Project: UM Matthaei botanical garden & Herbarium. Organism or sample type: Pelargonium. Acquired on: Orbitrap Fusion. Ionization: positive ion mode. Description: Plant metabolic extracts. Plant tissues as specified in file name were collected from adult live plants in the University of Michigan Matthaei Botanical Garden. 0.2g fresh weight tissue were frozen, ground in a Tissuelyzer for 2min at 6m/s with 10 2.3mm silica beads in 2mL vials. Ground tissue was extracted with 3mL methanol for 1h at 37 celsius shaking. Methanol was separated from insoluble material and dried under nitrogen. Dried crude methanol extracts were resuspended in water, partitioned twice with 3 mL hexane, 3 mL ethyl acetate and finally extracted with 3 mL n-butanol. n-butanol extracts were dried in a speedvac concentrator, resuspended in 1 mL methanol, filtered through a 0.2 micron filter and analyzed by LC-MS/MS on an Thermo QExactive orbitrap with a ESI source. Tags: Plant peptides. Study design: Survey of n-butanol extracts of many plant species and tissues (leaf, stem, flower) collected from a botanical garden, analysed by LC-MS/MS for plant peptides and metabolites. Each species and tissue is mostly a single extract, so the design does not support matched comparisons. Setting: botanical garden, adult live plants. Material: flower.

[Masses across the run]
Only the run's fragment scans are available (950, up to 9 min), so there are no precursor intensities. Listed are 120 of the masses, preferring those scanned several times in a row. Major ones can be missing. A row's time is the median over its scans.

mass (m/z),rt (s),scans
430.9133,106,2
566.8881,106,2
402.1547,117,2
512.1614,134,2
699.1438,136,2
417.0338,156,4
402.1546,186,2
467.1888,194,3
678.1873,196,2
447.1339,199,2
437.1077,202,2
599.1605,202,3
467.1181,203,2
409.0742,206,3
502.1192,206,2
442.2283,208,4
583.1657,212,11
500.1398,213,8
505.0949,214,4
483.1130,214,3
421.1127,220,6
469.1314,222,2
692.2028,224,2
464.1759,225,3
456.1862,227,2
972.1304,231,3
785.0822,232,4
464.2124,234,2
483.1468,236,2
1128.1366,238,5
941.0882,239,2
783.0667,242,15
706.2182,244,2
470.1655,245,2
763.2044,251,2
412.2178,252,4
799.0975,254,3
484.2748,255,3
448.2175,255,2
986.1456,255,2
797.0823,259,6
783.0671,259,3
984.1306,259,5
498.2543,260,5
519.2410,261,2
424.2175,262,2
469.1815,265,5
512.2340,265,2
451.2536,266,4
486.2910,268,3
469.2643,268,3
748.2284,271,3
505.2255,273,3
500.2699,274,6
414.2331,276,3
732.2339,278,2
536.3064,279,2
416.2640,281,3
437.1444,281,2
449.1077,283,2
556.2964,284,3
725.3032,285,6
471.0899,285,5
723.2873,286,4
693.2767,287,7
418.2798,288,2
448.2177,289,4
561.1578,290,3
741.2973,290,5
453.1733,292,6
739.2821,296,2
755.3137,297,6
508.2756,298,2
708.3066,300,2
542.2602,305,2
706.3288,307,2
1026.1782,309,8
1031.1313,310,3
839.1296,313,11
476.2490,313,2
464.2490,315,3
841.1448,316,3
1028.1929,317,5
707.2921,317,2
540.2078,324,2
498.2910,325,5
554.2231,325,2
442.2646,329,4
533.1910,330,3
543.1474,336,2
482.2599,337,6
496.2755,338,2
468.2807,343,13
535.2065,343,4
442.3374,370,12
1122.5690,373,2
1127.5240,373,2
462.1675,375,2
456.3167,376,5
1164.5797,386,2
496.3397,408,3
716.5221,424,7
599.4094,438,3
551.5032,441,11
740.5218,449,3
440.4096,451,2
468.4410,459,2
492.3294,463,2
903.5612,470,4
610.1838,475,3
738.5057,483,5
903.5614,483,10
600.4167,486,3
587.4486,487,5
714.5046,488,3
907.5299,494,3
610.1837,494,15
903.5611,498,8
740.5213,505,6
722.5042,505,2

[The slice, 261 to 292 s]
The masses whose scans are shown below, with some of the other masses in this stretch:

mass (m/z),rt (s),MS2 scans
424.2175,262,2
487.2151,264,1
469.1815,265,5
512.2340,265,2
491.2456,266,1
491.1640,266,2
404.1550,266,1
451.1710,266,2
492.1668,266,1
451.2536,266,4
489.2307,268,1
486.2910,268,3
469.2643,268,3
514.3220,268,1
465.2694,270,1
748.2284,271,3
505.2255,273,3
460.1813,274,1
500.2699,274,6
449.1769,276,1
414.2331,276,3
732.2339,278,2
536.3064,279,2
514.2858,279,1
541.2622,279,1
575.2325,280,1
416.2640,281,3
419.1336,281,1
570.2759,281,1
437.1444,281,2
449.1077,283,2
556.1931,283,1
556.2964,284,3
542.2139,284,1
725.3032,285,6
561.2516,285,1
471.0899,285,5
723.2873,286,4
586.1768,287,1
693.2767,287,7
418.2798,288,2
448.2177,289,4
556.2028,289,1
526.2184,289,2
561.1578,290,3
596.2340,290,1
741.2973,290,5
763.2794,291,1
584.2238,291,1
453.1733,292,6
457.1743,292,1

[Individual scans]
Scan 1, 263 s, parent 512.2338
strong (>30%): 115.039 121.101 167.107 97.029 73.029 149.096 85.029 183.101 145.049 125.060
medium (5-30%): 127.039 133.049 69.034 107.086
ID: C21H38NO13+; most likely C21H34O13 as [M+NH4]+. No structure assigned.
Peak assignments:
69.034: C4H5O+
73.029: C3H5O2+
85.029: C4H5O2+
97.029: C5H5O2+
107.086: C8H11+
115.039: C5H7O3+
121.101: C9H13+
125.060: C7H9O2+
127.039: C6H7O3+
133.049: C5H9O4+
145.049: C6H9O4+
149.096: C10H13O+
167.107: C10H15O2+
183.101: C10H15O3+

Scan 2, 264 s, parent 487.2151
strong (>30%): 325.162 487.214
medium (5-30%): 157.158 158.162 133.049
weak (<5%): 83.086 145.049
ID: Ion formula probably C21H36NaO11+.
Peak assignments:
83.086: C6H11+
133.049: C5H9O4+
145.049: C6H9O4+
157.158: C10H21O+
325.162: C15H26NaO6+
487.214: C21H36NaO11+ precursor

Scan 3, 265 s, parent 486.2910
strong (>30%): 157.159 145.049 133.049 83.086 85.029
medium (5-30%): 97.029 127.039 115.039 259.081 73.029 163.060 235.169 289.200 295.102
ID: C21H44NO11+; most likely C21H40O11 as [M+NH4]+. No structure assigned. Likely class: Fatty Acyls.
Peak assignments:
73.029: C3H5O2+
83.086: C6H11+
85.029: C4H5O2+
97.029: C5H5O2+
115.039: C5H7O3+
127.039: C6H7O3+
133.049: C5H9O4+
145.049: C6H9O4+
157.159: C10H21O+
163.060: C6H11O5+
235.169: C15H23O2+
259.081: C11H15O7+
289.200: C15H29O5+

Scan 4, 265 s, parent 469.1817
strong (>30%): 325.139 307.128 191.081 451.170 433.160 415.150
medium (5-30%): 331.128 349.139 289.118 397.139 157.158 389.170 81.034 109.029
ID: Ion formula probably C21H29N2O10+.
Peak assignments:
81.034: C5H5O+
109.029: C6H5O2+
157.158: C10H21O+
191.081: C10H11N2O2+
289.118: C15H17N2O4+
307.128: C15H19N2O5+
325.139: C15H21N2O6+
331.128: C17H19N2O5+
349.139: C17H21N2O6+
389.170: C20H25N2O6+ loss of CH4O4
397.139: C21H21N2O6+
415.150: C21H23N2O7+ loss of 3 H2O
433.160: C21H25N2O8+ loss of 2 H2O
451.170: C21H27N2O9+ loss of H2O

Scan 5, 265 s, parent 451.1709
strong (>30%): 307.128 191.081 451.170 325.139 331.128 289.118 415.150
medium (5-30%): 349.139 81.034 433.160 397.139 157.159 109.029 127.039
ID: Losses from the precursor: H2O to 433.160, 2 H2O to 415.150, 3 H2O to 397.139, C6H10O5 to 289.118. Tentative formulas, best first: C21H27N2O9+ 0.88. The first would be C21H26N2O9 as [M+H]+. Under C21H27N2O9+: assigned ions: 433.160 C21H25N2O8+, 415.150 C21H23N2O7+, 397.139 C21H21N2O6+, 349.139 C17H21N2O6+, 331.128 C17H19N2O5+, 325.139 C15H21N2O6+, 307.128 C15H19N2O5+, 289.118 C15H17N2O4+, 191.081 C10H11N2O2+, 157.159 C10H21O+, 127.039 C6H7O3+, 109.029 C6H5O2+, 81.034 C5H5O+.

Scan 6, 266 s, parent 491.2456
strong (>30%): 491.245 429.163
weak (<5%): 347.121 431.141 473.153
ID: Appears at about the same time as scan 3, and together they fit one molecule, C21H40O11, as [M+NH4]+ there and [M+Na]+ here. That would make the ion C21H40NaO11+.

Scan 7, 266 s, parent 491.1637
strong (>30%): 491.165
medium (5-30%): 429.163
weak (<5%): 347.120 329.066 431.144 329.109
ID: Ion formula probably C21H28N2NaO10+. This ion alone may not settle the call.
Peak assignments:
429.163: C20H26N2NaO7+ loss of CH2O3
431.144: C19H24N2NaO8+ loss of C2H4O2
491.165: C21H28N2NaO10+ precursor

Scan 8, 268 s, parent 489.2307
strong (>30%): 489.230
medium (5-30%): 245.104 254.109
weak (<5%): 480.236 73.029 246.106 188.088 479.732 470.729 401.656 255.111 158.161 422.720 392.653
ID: Composition C21H38NaO11+; not identified further. This ion alone may not settle the call.

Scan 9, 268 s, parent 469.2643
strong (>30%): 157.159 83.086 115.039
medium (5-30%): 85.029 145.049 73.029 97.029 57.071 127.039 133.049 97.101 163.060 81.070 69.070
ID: Comes out with scan 3, and the two masses fit one molecule, C21H40O11, as [M+NH4]+ there and [M+H]+ here. That would make the ion C21H41O11+.
Peak assignments:
57.071: C4H9+
69.070: C5H9+
73.029: C3H5O2+
81.070: C6H9+
83.086: C6H11+
85.029: C4H5O2+
97.029: C5H5O2+
97.101: C7H13+
115.039: C5H7O3+
127.039: C6H7O3+
133.049: C5H9O4+
145.049: C6H9O4+
157.159: C10H21O+
163.060: C6H11O5+

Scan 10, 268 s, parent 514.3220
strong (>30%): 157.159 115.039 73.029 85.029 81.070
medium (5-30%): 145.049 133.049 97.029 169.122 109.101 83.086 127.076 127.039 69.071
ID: Ion formula probably C23H48NO11+.
Peak assignments:
69.071: C5H9+
73.029: C3H5O2+
81.070: C6H9+
83.086: C6H11+
85.029: C4H5O2+
97.029: C5H5O2+
109.101: C8H13+
115.039: C5H7O3+
127.039: C6H7O3+
127.076: C7H11O2+
133.049: C5H9O4+
145.049: C6H9O4+
157.159: C10H21O+
169.122: C10H17O2+
Ranked candidates for C23H44O11 [M+NH4]+:
CCCCCCCCCCCOC1OC(CO)C(OC2OC(CO)C(O)C(O)C2O)C(O)C1O, p=21%
CCCCCCCCCC(C)OC1OC(CO)C(OC2OC(CO)C(O)C(O)C2O)C(O)C1O, p=6%
CCCCCCCCC(CC)OC1OC(CO)C(OC2OC(CO)C(O)C(O)C2O)C(O)C1O, p=6%
CCCCCCCCCCCOC1C(O)C(CO)OC(OC2C(CO)OC(O)C(O)C2O)C1O, p=5%
CCCCCCCCOC1OC(CO)C(OC2OC(CO)C(O)C(O)(CCC)C2O)C(O)C1O, p=5%
not listed, p=57%

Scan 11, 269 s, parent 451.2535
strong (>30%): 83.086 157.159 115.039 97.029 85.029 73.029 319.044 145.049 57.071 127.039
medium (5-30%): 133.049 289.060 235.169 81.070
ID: Elutes with scan 3, and the two masses fit one molecule, C21H40O11, as [M+NH4]+ there and [M+H-H2O]+ here. So this ion is probably C21H39O10+.
Peak assignments:
57.071: C4H9+
73.029: C3H5O2+
81.070: C6H9+
83.086: C6H11+
85.029: C4H5O2+
97.029: C5H5O2+
115.039: C5H7O3+
127.039: C6H7O3+
133.049: C5H9O4+
145.049: C6H9O4+
157.159: C10H21O+
235.169: C15H23O2+

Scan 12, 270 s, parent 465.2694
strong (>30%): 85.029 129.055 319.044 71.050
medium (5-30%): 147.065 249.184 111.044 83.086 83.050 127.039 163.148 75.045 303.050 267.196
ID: C22H41O10+; most likely C22H40O10 as [M+H]+. No structure assigned.
Peak assignments:
71.050: C4H7O+
75.045: C3H7O2+
83.050: C5H7O+
83.086: C6H11+
85.029: C4H5O2+
111.044: C6H7O2+
127.039: C6H7O3+
129.055: C6H9O3+
147.065: C6H11O4+
163.148: C12H19+
249.184: C16H25O2+
267.196: C16H27O3+
Ranked candidates for C22H40O10 [M+H]+:
CC(C)=CCCC(C)CCOC1OC(COC2OC(C)C(O)C(O)C2O)C(O)C(O)C1O (in silico), p=11%
not listed, p=89%

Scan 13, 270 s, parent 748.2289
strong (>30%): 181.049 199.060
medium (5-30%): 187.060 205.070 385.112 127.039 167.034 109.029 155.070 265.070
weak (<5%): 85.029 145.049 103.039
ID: C31H42NO20+; most likely C31H38O20 as [M+NH4]+. No structure assigned. Likely class: Tannins.
Peak assignments:
85.029: C4H5O2+
103.039: C4H7O3+
109.029: C6H5O2+
127.039: C6H7O3+
145.049: C6H9O4+
155.070: C8H11O3+
167.034: C8H7O4+
181.049: C9H9O4+
187.060: C8H11O5+
199.060: C9H11O5+
205.070: C8H13O6+
265.070: C13H13O6+
385.112: C17H21O10+

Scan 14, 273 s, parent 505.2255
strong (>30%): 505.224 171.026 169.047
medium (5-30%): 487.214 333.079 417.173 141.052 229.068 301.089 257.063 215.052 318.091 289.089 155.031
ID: Losses from the precursor: H2O to 487.214.

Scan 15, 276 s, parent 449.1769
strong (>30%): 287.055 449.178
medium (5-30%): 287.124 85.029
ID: Composition C21H30NaO9+; not identified further. A better scan would help confirm this.

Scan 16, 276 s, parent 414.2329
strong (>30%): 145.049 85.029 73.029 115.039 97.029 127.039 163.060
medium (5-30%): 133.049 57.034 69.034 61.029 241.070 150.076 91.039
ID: [M+NH4]+ of C17H32O10; a weak lead is hexyl 6-O-pentopyranosylhexopyranoside, CCCCCCOC1OC(COC2OCC(O)C(O)C2O)C(O)C(O)C1O or something close to it. Likely class: Fatty Acyls.
Peak assignments:
57.034: C3H5O+
61.029: C2H5O2+
69.034: C4H5O+
73.029: C3H5O2+
85.029: C4H5O2+
91.039: C3H7O3+
97.029: C5H5O2+
115.039: C5H7O3+
127.039: C6H7O3+
133.049: C5H9O4+
145.049: C6H9O4+
150.076: C5H12NO4+
163.060: C6H11O5+
Ranked candidates for C17H32O10 [M+NH4]+:
hexyl 6-O-pentopyranosylhexopyranoside, CCCCCCOC1OC(COC2OCC(O)C(O)C2O)C(O)C(O)C1O, p=42%
1-Hexanol arabinosylglucoside, CCCCCCOC1OC(COC2OC(CO)C(O)C2O)C(O)C(O)C1O, p=9%
not listed, p=49%

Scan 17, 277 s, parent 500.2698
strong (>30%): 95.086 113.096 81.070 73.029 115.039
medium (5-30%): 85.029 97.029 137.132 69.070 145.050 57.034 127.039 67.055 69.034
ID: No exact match. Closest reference: Linalyl beta-vicianoside, C=CC(C)(CCC=C(C)C)OC1OC(COC2OCC(O)C(O)C2O)C(O)C(O)C1O ([M+NH4]+ 466.2647), shifted by +34.0055 (+H2O2). (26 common, 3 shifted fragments) So [M+NH4]+ of C21H38O12. The scaffold is a hypothesis.
Peak assignments:
57.034: C3H5O+
67.055: C5H7+
69.034: C4H5O+
69.070: C5H9+
73.029: C3H5O2+
81.070: C6H9+
85.029: C4H5O2+
95.086: C7H11+
97.029: C5H5O2+
115.039: C5H7O3+
127.039: C6H7O3+
137.132: C10H17+
145.050: C6H9O4+

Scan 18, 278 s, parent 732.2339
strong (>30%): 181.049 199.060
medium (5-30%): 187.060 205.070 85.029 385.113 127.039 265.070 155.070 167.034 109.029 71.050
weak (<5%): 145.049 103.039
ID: C31H42NO19+; most likely C31H38O19 as [M+NH4]+. No structure assigned. Likely class: Tannins.
Peak assignments:
71.050: C4H7O+
85.029: C4H5O2+
103.039: C4H7O3+
109.029: C6H5O2+
127.039: C6H7O3+
145.049: C6H9O4+
155.070: C8H11O3+
167.034: C8H7O4+
181.049: C9H9O4+
187.060: C8H11O5+
199.060: C9H11O5+
205.070: C8H13O6+
265.070: C13H13O6+
385.113: C17H21O10+

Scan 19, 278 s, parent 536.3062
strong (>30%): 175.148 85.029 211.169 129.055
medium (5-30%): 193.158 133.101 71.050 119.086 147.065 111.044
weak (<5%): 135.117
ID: C25H46NO11+; most likely C25H42O11 as [M+NH4]+. No structure assigned.
Peak assignments:
71.050: C4H7O+
85.029: C4H5O2+
111.044: C6H7O2+
119.086: C9H11+
129.055: C6H9O3+
133.101: C10H13+
135.117: C10H15+
147.065: C6H11O4+
175.148: C13H19+
193.158: C13H21O+
211.169: C13H23O2+

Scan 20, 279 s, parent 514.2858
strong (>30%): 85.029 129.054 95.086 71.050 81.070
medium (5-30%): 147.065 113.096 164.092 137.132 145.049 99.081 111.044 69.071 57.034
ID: C22H44NO12+; most likely C22H40O12 as [M+NH4]+. No structure assigned.
Peak assignments:
57.034: C3H5O+
69.071: C5H9+
71.050: C4H7O+
81.070: C6H9+
85.029: C4H5O2+
95.086: C7H11+
99.081: C6H11O+
111.044: C6H7O2+
113.096: C7H13O+
129.054: C6H9O3+
137.132: C10H17+
145.049: C6H9O4+
147.065: C6H11O4+
164.092: C6H14NO4+

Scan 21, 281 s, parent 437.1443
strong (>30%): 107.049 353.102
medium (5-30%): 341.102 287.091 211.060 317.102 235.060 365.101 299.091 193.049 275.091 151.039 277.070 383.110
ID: [M+H]+ of C21H24O10; probably Nothofagin, O=C(CCc1ccc(O)cc1)c1c(O)cc(O)c(C2OC(CO)C(O)C(O)C2O)c1O or a near isomer.
Peak assignments:
107.049: C7H7O+
151.039: C8H7O3+
193.049: C10H9O4+
211.060: C10H11O5+
235.060: C12H11O5+
275.091: C15H15O5+
287.091: C16H15O5+
299.091: C17H15O5+
317.102: C17H17O6+
341.102: C19H17O6+
353.102: C20H17O6+
365.101: C21H17O6+
Ranked candidates for C21H24O10 [M+H]+:
Nothofagin, O=C(CCc1ccc(O)cc1)c1c(O)cc(O)c(C2OC(CO)C(O)C(O)C2O)c1O, p=47%
Phloridzin, O=C(CCc1ccc(O)cc1)c1c(O)cc(O)cc1OC1OC(CO)C(O)C(O)C1O, p=3%
not listed, p=50%

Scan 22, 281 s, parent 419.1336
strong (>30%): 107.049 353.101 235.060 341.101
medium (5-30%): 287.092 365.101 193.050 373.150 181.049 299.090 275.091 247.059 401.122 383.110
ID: Comes out with scan 21, and the two masses fit one molecule, C21H24O10, as [M+H]+ there and [M+H-H2O]+ here. [M+H-H2O]+ of C21H24O10; probably Nothofagin, O=C(CCc1ccc(O)cc1)c1c(O)cc(O)c(C2OC(CO)C(O)C(O)C2O)c1O or a near isomer. Likely class: Linear 1,3-diarylpropanoids.
Peak assignments:
107.049: C7H7O+
181.049: C9H9O4+
193.050: C10H9O4+
235.060: C12H11O5+
247.059: C13H11O5+
275.091: C15H15O5+
287.092: C16H15O5+
341.101: C19H17O6+ loss of C2H6O3
353.101: C20H17O6+
365.101: C21H17O6+ loss of 3 H2O
Ranked candidates for C21H24O10 [M+H-H2O]+:
Nothofagin, O=C(CCc1ccc(O)cc1)c1c(O)cc(O)c(C2OC(CO)C(O)C(O)C2O)c1O, p=35%
Phloridzin, O=C(CCc1ccc(O)cc1)c1c(O)cc(O)cc1OC1OC(CO)C(O)C(O)C1O, p=4%
not listed, p=61%

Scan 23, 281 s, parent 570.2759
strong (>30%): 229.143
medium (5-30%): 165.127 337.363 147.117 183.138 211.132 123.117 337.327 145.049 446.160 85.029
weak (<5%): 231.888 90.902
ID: Ion formula probably C24H44NO14+.
Peak assignments:
85.029: C4H5O2+
123.117: C9H15+
145.049: C6H9O4+
147.117: C11H15+
165.127: C11H17O+
183.138: C11H19O2+
211.132: C12H19O3+
229.143: C12H21O4+

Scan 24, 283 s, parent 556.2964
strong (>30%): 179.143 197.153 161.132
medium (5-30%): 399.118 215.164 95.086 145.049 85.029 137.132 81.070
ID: C24H46NO13+; most likely C24H42O13 as [M+NH4]+. No structure assigned. Likely class: Fatty Acyls.
Peak assignments:
81.070: C6H9+
85.029: C4H5O2+
95.086: C7H11+
137.132: C10H17+
145.049: C6H9O4+
161.132: C12H17+
179.143: C12H19O+
197.153: C12H21O2+
215.164: C12H23O3+

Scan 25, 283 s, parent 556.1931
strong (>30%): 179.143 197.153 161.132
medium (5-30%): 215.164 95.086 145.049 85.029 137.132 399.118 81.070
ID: By mass alone: 161.132 C12H17+, 137.132 C10H17+, 95.086 C7H11+, 85.029 C4H5O2+, 81.070 C6H9+.

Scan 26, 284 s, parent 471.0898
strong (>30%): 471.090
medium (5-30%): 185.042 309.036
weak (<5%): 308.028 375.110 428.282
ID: [M+Na]+ of C21H20O11; probably Kaempferol-3-O-glucoside, O=c1c(OC2OC(CO)C(O)C(O)C2O)c(-c2ccc(O)cc2)oc2cc(O)cc(O)c12 or a near isomer. Likely class: Flavonoids.
Peak assignments:
185.042: C6H10NaO5+
309.036: C15H10NaO6+
471.090: C21H20NaO11+ precursor

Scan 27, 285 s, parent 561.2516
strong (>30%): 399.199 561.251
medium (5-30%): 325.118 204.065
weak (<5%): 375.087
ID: Appears at about the same time as scan 24, and the two masses fit one molecule, C24H42O13, as [M+NH4]+ there and [M+Na]+ here. So this ion is probably C24H42NaO13+.
Peak assignments:
399.199: C18H32NaO8+
561.251: C24H42NaO13+ precursor

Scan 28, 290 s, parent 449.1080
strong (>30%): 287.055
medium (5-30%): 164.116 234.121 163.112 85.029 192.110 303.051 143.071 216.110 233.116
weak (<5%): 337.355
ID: Appears at about the same time as scan 26, and the two masses fit one molecule, C21H20O11, as [M+Na]+ there and [M+H]+ here. The ion is then C21H21O11+.
Peak assignments:
85.029: C4H5O2+
143.071: C7H11O3+
163.112: C11H15O+
287.055: C15H11O6+
303.051: C15H11O7+

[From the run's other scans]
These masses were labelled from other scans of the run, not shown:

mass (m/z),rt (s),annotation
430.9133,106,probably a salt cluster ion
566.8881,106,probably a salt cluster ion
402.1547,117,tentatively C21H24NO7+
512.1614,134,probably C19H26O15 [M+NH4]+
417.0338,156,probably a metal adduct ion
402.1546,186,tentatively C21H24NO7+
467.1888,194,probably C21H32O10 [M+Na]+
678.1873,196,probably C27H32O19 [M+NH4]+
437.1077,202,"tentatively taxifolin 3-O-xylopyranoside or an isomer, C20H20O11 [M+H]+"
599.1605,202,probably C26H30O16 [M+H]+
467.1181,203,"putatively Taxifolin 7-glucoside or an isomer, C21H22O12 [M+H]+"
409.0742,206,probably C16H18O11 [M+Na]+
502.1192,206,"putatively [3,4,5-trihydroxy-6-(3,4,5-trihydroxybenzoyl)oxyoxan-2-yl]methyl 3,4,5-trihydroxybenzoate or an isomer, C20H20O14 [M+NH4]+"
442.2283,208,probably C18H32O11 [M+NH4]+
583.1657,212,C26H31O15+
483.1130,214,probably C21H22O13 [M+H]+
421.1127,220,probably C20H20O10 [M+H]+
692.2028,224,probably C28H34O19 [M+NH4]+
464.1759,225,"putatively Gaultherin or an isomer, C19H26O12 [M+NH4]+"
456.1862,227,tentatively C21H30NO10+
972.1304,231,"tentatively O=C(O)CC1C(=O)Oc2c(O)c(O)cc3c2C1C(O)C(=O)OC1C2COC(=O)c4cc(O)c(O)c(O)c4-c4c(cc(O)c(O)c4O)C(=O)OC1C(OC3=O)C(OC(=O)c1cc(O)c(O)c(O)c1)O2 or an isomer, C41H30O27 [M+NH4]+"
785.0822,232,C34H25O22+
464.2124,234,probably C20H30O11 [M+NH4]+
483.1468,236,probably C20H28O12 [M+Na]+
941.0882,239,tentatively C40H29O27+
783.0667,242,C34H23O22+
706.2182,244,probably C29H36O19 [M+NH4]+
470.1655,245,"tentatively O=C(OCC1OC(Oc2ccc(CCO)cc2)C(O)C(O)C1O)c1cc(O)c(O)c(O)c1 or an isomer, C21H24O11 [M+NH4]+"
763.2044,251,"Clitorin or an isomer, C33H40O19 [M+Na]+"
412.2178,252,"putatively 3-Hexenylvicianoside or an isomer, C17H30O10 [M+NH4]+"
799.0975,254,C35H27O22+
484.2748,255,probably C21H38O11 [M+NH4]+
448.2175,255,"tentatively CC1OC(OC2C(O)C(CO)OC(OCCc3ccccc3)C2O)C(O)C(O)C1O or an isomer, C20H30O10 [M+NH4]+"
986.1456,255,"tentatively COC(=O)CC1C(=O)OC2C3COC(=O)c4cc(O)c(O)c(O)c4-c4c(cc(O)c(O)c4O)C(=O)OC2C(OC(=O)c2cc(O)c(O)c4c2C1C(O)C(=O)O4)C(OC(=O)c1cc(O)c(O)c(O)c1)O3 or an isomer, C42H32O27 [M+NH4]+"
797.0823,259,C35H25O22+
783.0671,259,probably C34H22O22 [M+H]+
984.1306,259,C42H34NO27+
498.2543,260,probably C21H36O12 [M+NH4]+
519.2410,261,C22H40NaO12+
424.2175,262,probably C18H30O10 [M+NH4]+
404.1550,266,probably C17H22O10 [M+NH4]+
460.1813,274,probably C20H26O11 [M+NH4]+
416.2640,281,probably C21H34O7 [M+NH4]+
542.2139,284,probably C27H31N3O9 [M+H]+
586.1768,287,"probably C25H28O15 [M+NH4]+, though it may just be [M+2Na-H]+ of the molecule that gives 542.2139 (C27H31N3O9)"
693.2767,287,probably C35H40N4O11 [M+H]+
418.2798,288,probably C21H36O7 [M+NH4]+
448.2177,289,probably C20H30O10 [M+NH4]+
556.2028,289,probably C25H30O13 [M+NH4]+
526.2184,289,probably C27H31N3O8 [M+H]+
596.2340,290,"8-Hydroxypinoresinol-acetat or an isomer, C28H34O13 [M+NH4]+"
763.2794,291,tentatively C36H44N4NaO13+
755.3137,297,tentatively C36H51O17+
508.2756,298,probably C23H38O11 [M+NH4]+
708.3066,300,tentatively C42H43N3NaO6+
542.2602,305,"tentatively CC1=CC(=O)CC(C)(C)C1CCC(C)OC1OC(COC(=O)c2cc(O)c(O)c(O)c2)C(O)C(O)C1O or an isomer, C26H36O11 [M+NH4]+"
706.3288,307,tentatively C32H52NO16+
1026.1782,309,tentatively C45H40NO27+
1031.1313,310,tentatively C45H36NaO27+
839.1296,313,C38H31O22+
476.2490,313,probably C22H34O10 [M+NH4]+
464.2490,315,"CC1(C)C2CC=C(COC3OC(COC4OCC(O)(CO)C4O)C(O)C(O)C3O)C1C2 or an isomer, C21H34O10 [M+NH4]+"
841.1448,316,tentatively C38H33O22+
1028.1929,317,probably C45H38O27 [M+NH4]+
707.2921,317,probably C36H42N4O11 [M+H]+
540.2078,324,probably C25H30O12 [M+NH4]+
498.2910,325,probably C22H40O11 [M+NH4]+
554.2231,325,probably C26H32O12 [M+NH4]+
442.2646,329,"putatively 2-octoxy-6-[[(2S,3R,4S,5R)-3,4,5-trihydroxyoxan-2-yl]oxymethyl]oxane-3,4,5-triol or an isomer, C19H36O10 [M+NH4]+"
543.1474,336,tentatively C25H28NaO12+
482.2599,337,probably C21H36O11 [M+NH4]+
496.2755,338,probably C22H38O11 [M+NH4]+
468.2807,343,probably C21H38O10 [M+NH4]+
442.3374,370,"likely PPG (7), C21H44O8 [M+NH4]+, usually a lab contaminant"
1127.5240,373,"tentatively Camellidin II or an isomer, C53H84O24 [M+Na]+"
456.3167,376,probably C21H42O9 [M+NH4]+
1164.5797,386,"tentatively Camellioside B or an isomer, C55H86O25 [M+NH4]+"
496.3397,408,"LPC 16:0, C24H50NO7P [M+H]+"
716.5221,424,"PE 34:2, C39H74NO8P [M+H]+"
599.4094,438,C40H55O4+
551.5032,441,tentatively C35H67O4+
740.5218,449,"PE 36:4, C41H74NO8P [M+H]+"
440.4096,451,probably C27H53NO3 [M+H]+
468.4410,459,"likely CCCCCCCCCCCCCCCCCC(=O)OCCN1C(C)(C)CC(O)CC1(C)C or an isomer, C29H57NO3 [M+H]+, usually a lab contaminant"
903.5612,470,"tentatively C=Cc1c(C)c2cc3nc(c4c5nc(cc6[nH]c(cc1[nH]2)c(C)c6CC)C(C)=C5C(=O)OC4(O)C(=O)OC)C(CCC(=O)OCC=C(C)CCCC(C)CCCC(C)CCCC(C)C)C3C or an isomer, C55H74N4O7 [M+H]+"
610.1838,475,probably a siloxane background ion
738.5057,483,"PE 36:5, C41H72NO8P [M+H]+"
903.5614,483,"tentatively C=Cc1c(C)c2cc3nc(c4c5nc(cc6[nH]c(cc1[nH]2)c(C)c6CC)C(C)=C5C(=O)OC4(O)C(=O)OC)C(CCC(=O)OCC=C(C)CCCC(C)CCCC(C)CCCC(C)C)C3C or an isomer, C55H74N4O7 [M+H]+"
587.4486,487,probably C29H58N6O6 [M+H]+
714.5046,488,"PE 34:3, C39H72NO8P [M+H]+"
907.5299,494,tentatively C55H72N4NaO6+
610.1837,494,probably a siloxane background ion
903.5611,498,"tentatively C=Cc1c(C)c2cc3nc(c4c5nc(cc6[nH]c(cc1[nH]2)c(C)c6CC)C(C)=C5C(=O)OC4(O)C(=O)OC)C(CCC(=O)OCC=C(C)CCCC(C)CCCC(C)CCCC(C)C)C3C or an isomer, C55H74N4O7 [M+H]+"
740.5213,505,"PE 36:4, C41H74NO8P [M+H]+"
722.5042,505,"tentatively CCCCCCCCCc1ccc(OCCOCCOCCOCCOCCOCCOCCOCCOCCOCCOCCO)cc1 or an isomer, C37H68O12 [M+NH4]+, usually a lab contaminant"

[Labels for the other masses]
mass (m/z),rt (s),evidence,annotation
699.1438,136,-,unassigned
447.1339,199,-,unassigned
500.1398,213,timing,probably [M+NH4]+ of the molecule that gives 483.1130 (C21H22O13)
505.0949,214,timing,probably [M+Na]+ of the molecule that gives 483.1130 (C21H22O13)
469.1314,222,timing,probably [M+Na]+ of the molecule that gives 464.1759 (putatively Gaultherin or an isomer)
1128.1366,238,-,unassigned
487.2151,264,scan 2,tentatively C21H36NaO11+
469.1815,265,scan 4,tentatively C21H29N2O10+
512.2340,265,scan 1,probably C21H34O13 [M+NH4]+
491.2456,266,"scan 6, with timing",probably [M+Na]+ of the molecule that gives 469.2643 (C21H40O11)
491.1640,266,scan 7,tentatively C21H28N2NaO10+
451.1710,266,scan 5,unassigned
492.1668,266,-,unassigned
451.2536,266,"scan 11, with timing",probably [M+H-H2O]+ of the molecule that gives 469.2643 (C21H40O11)
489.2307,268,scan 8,probably C21H38NaO11+
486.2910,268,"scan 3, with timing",probably [M+NH4]+ of the molecule that gives 469.2643 (C21H40O11)
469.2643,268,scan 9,probably C21H40O11 [M+H]+
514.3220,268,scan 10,tentatively C23H48NO11+
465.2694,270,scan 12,probably C22H40O10 [M+H]+
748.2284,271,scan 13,probably C31H38O20 [M+NH4]+
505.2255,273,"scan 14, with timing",probably [M+Na]+ of the molecule that gives 500.2699 (C21H38O12)
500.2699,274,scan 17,probably C21H38O12 [M+NH4]+
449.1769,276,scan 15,probably C21H30NaO9+
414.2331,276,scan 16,"tentatively hexyl 6-O-pentopyranosylhexopyranoside or an isomer, C17H32O10 [M+NH4]+"
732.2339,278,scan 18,probably C31H38O19 [M+NH4]+
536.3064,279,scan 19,probably C25H42O11 [M+NH4]+
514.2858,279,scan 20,probably C22H40O12 [M+NH4]+
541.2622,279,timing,probably [M+Na]+ of the molecule that gives 536.3064 (C25H42O11)
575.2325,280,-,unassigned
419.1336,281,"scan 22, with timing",probably [M+H-H2O]+ of the molecule that gives 437.1444 (likely Nothofagin or an isomer)
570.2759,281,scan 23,tentatively C24H44NO14+
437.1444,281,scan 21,"likely Nothofagin or an isomer, C21H24O10 [M+H]+"
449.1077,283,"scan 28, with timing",probably [M+H]+ of the molecule that gives 471.0899 (likely Kaempferol-3-O-glucoside or an isomer)
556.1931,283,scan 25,unassigned
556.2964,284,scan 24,probably C24H42O13 [M+NH4]+
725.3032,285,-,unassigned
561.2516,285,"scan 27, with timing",probably [M+Na]+ of the molecule that gives 556.2964 (C24H42O13)
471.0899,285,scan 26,"likely Kaempferol-3-O-glucoside or an isomer, C21H20O11 [M+Na]+"
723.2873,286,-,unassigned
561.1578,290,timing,probably [M+Na]+ of the molecule that gives 556.2028 (C25H30O13)
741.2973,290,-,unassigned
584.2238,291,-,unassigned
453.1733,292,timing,probably [M+Na]+ of the molecule that gives 448.2177 (C20H30O10)
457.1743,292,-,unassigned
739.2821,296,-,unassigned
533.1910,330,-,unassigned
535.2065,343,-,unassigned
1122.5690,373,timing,probably [M+NH4]+ of the molecule that gives 1127.5240 (tentatively Camellidin II or an isomer)
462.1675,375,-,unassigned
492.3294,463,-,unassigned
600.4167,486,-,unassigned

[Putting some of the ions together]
- At 214 s, 3 masses probably come from one molecule, C21H22O13: 483.1130 [M+H]+, 505.0949 [M+Na]+ and 500.1398 [M+NH4]+.
- At 225 s, 2 masses probably come from one molecule, putatively Gaultherin or an isomer (C19H26O12): 464.1759 [M+NH4]+ and 469.1314 [M+Na]+.
- At 268 s, 4 masses probably come from one molecule, C21H40O11: 469.2643 [M+H]+, 491.2456 [M+Na]+, 486.2910 [M+NH4]+ and 451.2536 [M+H-H2O]+.
- At 274 s, 2 masses probably come from one molecule, C21H38O12: 500.2699 [M+NH4]+ and 505.2255 [M+Na]+.
- At 279 s, 2 masses probably come from one molecule, C25H42O11: 536.3064 [M+NH4]+ and 541.2622 [M+Na]+.
- At 281 s, 2 masses probably come from one molecule, likely Nothofagin or an isomer (C21H24O10): 437.1444 [M+H]+ and 419.1336 [M+H-H2O]+.
- At 284 s, 2 masses probably come from one molecule, C24H42O13: 556.2964 [M+NH4]+ and 561.2516 [M+Na]+.
- At 285 s, 2 masses probably come from one molecule, likely Kaempferol-3-O-glucoside or an isomer (C21H20O11): 471.0899 [M+Na]+ and 449.1077 [M+H]+.
- At 289 s, 2 masses probably come from one molecule, C20H30O10: 448.2177 [M+NH4]+ and 453.1733 [M+Na]+.
- At 289 s, 2 masses probably come from one molecule, C25H30O13: 556.2028 [M+NH4]+ and 561.1578 [M+Na]+.
- At 373 s, 2 masses probably come from one molecule, tentatively Camellidin II or an isomer (C53H84O24): 1127.5240 [M+Na]+ and 1122.5690 [M+NH4]+.